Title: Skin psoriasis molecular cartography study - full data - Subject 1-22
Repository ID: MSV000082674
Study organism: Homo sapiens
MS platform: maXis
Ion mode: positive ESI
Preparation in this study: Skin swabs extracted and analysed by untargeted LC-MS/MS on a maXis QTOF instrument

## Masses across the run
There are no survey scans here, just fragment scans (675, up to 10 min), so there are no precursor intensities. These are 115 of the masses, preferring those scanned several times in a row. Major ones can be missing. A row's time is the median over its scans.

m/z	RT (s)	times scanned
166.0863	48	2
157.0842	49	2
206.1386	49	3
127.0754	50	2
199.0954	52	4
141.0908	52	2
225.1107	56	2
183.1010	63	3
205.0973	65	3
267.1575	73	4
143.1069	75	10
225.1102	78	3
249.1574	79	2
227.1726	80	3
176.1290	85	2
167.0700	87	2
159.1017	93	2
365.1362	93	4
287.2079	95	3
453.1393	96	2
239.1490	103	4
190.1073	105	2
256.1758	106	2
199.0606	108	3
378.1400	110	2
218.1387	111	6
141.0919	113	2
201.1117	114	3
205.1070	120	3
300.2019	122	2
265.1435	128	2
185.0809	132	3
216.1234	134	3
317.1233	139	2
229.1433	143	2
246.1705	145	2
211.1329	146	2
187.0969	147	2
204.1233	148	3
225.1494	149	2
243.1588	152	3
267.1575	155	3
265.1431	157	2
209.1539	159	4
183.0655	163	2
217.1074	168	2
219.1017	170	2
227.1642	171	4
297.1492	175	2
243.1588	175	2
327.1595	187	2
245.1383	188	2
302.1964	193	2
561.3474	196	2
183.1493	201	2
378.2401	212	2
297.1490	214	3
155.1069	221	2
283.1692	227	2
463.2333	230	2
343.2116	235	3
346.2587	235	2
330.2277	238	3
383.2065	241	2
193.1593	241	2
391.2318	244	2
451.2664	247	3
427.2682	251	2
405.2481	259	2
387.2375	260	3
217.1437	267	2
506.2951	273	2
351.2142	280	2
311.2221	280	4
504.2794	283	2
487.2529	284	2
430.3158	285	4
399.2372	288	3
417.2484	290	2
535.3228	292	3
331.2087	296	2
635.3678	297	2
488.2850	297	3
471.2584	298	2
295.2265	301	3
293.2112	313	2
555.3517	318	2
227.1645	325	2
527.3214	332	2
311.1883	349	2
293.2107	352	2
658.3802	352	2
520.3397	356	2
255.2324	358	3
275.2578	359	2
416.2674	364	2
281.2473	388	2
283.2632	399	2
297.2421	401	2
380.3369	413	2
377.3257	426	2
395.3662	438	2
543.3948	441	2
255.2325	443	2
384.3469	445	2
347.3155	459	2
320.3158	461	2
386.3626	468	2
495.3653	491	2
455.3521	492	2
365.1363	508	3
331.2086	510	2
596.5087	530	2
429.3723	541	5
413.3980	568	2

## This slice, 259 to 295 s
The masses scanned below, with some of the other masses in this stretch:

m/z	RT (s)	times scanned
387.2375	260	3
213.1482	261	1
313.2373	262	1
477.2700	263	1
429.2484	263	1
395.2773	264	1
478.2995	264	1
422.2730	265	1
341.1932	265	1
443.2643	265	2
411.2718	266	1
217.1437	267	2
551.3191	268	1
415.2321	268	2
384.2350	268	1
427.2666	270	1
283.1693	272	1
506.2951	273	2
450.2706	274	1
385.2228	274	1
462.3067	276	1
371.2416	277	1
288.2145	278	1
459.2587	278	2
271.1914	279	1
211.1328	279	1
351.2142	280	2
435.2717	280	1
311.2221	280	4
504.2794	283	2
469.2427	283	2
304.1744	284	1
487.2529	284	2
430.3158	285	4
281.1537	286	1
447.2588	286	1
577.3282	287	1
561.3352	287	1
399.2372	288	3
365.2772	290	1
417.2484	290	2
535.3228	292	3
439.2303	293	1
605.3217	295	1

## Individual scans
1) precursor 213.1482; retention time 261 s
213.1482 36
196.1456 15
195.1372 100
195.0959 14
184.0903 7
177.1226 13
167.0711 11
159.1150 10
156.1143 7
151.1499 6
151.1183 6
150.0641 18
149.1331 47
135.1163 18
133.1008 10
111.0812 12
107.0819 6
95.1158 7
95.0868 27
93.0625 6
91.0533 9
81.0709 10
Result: Ion formula C12H21O3+; adduct and structure open.
Assigned peaks: 213.1482 precursor; 195.1372 C12H19O2+; 149.1331 C11H17+; 135.1163 C10H15+; 133.1008 C10H13+; 111.0812 C7H11O+; 95.0868 C7H11+; 91.0533 C7H7+; 81.0709 C6H9+

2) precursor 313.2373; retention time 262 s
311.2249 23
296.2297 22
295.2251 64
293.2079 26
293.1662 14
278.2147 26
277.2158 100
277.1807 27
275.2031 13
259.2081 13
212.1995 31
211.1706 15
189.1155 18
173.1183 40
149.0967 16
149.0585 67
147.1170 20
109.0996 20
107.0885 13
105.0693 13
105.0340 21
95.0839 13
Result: Ion formula C18H33O4+; adduct and structure open.

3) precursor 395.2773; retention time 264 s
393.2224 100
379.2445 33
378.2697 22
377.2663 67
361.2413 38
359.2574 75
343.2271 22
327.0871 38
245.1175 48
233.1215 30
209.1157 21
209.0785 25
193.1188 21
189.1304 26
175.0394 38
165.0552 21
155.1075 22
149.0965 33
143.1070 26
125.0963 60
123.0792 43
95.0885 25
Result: Mass differences fit H2O to 377.2663, 2 H2O to 359.2574. No formula scored well. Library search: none.

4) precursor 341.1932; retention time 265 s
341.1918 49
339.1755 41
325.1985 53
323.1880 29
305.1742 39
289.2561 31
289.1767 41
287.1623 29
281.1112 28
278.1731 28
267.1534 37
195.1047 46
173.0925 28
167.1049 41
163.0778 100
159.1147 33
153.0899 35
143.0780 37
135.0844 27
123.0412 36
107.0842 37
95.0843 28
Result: Mass differences fit 2 H2O to 305.1742, 3 H2O to 287.1623. No formula scored well. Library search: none.

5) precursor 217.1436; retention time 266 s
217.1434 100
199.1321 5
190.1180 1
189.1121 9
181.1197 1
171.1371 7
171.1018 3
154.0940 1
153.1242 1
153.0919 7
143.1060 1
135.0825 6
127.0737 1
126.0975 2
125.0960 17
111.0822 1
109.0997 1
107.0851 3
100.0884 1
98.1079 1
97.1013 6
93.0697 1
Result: Ion formula C11H21O4+; adduct and structure open.
Assigned peaks: 217.1434 precursor; 199.1321 C11H19O3+; 189.1121 C9H17O4+; 171.1371 C10H19O2+; 171.1018 C9H15O3+; 153.0919 C9H13O2+; 143.1060 C8H15O2+; 125.0960 C8H13O+; 107.0851 C8H11+; 97.1013 C7H13+; 93.0697 C7H9+

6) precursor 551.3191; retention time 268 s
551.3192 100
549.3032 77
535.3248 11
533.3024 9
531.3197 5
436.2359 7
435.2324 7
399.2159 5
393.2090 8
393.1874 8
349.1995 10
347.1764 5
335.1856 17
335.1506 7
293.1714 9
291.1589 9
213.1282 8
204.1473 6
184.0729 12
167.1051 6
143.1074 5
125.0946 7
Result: No formula scored well. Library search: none.

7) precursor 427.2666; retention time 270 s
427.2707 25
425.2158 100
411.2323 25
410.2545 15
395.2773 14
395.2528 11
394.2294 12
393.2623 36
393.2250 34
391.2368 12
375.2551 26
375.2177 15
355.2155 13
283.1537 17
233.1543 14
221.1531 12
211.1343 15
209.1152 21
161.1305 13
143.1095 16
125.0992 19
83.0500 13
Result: Fragments with one fitting formula: 83.0500 C5H7O+. No formula scored well. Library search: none.

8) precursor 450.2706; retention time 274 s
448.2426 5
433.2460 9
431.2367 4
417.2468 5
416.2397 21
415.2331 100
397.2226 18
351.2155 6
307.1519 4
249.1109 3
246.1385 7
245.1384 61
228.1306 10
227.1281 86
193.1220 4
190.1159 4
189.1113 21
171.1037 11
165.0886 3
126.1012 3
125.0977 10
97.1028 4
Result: Ion formula probably C21H40NO9+.
Assigned peaks: 433.2460 C21H37O9+; 416.2397 C21H36O8+•; 415.2331 C21H35O8+; 397.2226 C21H33O7+; 351.2155 C20H31O5+; 245.1384 C12H21O5+; 227.1281 C12H19O4+; 189.1113 C9H17O4+; 171.1037 C12H13N+•

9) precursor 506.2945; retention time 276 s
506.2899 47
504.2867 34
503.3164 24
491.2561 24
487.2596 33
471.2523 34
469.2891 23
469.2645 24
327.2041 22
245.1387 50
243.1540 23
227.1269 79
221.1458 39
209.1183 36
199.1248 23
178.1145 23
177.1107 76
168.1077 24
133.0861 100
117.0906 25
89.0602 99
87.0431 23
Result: Ion formula probably C24H44NO10+. A better scan would help confirm this.
Assigned peaks: 327.2041 C14H31O8+; 245.1387 C12H21O5+; 227.1269 C12H19O4+; 209.1183 C12H17O3+; 133.0861 C6H13O3+; 117.0906 C6H13O2+; 89.0602 C4H9O2+; 87.0431 C4H7O2+

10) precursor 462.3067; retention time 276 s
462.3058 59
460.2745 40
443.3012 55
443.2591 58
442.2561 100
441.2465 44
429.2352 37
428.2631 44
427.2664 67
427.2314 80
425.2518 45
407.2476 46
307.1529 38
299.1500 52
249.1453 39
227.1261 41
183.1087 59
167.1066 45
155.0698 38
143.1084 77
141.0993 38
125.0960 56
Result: Ion formula probably C23H44NO8+. This spectrum alone may not be enough to confirm it. Much of the strong signal is not assigned to this ion.

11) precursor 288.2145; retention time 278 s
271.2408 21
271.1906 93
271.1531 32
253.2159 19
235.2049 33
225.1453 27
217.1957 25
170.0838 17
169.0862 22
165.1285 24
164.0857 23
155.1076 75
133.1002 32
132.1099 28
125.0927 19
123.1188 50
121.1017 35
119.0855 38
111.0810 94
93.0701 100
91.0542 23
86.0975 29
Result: Ion formula probably C15H30NO4+. A better scan would help confirm this.

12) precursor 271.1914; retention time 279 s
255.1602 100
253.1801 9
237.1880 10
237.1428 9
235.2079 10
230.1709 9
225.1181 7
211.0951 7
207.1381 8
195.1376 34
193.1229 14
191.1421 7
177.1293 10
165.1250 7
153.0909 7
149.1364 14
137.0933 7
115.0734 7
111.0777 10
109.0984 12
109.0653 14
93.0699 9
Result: Ion formula probably C15H27O4+.
Assigned peaks: 255.1602 C14H23O4+; 253.1801 C15H25O3+; 207.1381 C13H19O2+; 195.1376 C12H19O2+; 193.1229 C12H17O2+; 191.1421 C13H19O+; 153.0909 C9H13O2+; 109.0653 C7H9O+; 93.0699 C7H9+

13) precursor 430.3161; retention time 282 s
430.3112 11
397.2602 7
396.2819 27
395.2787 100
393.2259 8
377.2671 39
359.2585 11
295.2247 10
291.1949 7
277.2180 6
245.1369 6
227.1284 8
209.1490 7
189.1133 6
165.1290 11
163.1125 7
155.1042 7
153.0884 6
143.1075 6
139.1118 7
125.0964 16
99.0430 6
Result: C23H44NO6+; most likely C23H40O6 as [M+NH4]+. No structure assigned. A better scan would help confirm this.
Assigned peaks: 395.2787 C23H39O5+; 377.2671 C23H37O4+; 359.2585 C23H35O3+; 227.1284 C12H19O4+; 189.1133 C9H17O4+; 165.1290 C11H17O+; 163.1125 C11H15O+; 143.1075 C8H15O2+; 139.1118 C9H15O+; 125.0964 C8H13O+

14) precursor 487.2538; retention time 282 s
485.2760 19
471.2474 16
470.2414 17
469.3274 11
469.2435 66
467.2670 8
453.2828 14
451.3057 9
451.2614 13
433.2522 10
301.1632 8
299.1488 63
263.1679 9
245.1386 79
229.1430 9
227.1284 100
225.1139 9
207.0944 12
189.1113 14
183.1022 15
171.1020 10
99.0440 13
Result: Mass differences fit H2O to 469.2435. Formula candidates: C24H39O10+, score 0.87; C25H35N4O6+, score 0.12. Top candidate: [M+H]+ of C24H38O10. Under C24H39O10+: assigned product ions: 469.2435 C24H37O9+, 301.1632 C15H25O6+, 299.1488 C15H23O6+, 245.1386 C12H21O5+, 229.1430 C12H21O4+, 227.1284 C12H19O4+, 225.1139 C12H17O4+, 189.1113 C9H17O4+, 183.1022 C10H15O3+, 171.1020 C9H15O3+, 99.0440 C5H7O2+. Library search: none.

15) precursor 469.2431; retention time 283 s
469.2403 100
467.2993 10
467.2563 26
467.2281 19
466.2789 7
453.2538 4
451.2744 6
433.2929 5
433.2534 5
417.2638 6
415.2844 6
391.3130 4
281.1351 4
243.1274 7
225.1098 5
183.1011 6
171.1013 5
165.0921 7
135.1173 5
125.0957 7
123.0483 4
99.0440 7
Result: Fragments with one fitting formula: 135.1173 C10H15+. No formula scored well. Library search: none.

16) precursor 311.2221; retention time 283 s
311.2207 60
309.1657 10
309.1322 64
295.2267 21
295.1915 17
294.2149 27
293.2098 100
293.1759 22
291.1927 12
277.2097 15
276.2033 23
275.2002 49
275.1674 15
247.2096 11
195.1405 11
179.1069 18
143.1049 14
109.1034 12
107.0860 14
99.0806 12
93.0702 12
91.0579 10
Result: Ion formula C18H31O4+; adduct and structure open.

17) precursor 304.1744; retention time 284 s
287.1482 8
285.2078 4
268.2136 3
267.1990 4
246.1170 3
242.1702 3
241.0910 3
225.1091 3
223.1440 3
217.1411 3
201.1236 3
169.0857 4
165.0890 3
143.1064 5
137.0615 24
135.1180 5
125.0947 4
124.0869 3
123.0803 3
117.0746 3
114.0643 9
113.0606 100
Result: Ion formula probably C14H26NO6+.
Assigned peaks: 287.1482 C14H23O6+; 143.1064 C8H15O2+; 135.1180 C10H15+; 113.0606 C6H9O2+

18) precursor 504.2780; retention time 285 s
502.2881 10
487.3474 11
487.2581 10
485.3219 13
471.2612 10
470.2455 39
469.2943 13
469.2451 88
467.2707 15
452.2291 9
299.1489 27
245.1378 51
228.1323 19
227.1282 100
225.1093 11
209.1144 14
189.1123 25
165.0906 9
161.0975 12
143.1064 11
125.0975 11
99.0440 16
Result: Mass differences fit H2O + NH3 to 469.2451. Fragments with one fitting formula: 125.0975 C8H13O+. No formula scored well. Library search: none.

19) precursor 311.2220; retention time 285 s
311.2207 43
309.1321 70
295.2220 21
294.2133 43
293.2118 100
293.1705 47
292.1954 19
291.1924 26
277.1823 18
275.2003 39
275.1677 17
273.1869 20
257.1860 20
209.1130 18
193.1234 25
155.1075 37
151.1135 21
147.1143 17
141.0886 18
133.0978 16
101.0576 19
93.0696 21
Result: C18H31O4+; most likely C18H30O4 as [M+H]+. No structure assigned. Much of the strong signal is not assigned to this ion.

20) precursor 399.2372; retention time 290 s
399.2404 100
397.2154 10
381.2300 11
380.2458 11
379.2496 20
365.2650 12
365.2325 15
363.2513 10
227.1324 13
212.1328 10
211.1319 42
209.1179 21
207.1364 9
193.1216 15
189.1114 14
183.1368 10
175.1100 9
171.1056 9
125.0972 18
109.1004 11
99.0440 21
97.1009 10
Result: Ion formula probably C21H35O7+.

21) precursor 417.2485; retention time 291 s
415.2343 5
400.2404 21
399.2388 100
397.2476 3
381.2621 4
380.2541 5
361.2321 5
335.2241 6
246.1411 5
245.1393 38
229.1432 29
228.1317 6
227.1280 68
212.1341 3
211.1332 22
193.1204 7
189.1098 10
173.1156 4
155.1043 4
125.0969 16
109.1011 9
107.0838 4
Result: Ion formula probably C21H37O8+. Another ion of the same compound would help confirm this.
Assigned peaks: 399.2388 C21H35O7+; 335.2241 C20H31O4+; 245.1393 C12H21O5+; 229.1432 C12H21O4+; 227.1280 C12H19O4+; 211.1332 C12H19O3+; 125.0969 C8H13O+; 109.1011 C8H13+

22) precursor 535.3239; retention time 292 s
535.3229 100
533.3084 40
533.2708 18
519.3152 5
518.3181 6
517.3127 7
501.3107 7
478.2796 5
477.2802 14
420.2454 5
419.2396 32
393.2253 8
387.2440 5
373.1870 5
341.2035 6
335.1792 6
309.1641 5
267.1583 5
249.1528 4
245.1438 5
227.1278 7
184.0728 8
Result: Ion formula probably C28H48NaO8+.

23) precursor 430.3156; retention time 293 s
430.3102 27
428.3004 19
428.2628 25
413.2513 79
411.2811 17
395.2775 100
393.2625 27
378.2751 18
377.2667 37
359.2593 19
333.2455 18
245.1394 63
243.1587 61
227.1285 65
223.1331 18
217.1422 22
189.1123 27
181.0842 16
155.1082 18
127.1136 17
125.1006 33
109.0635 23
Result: Ion formula probably C23H44NO6+. A better scan would help confirm this.

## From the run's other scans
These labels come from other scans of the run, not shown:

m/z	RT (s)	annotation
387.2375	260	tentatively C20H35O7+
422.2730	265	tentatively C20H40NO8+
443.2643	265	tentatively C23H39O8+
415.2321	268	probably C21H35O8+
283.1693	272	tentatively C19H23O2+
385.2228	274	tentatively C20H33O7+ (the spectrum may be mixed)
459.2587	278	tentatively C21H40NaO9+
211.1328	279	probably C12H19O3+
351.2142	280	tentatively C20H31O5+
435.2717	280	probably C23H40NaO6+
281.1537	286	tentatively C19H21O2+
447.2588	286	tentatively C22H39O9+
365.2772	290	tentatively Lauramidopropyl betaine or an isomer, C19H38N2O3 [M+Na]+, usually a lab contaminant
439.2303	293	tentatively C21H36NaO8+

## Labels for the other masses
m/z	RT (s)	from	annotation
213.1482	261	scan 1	C12H21O3+
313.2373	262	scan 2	probably C18H33O4+
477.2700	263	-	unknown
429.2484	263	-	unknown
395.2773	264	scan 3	unknown
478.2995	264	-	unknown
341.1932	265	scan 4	unknown
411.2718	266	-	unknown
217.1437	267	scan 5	C11H21O4+
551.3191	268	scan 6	unknown
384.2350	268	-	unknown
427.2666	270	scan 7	unknown
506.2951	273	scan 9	tentatively C24H44NO10+
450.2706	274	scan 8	tentatively C21H40NO9+
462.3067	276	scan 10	tentatively C23H44NO8+ (the spectrum may be mixed)
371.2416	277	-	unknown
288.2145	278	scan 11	tentatively C15H30NO4+
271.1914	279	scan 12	tentatively C15H27O4+
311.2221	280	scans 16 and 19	probably C18H30O4 [M+H]+ (the spectrum may be mixed)
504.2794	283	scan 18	unknown
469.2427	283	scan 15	unknown
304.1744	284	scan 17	tentatively C14H26NO6+
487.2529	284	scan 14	unknown
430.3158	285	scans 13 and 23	probably C23H40O6 [M+NH4]+
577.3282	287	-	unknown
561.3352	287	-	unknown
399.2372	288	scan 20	tentatively C21H35O7+
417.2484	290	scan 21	tentatively C21H37O8+
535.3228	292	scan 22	tentatively C28H48NaO8+
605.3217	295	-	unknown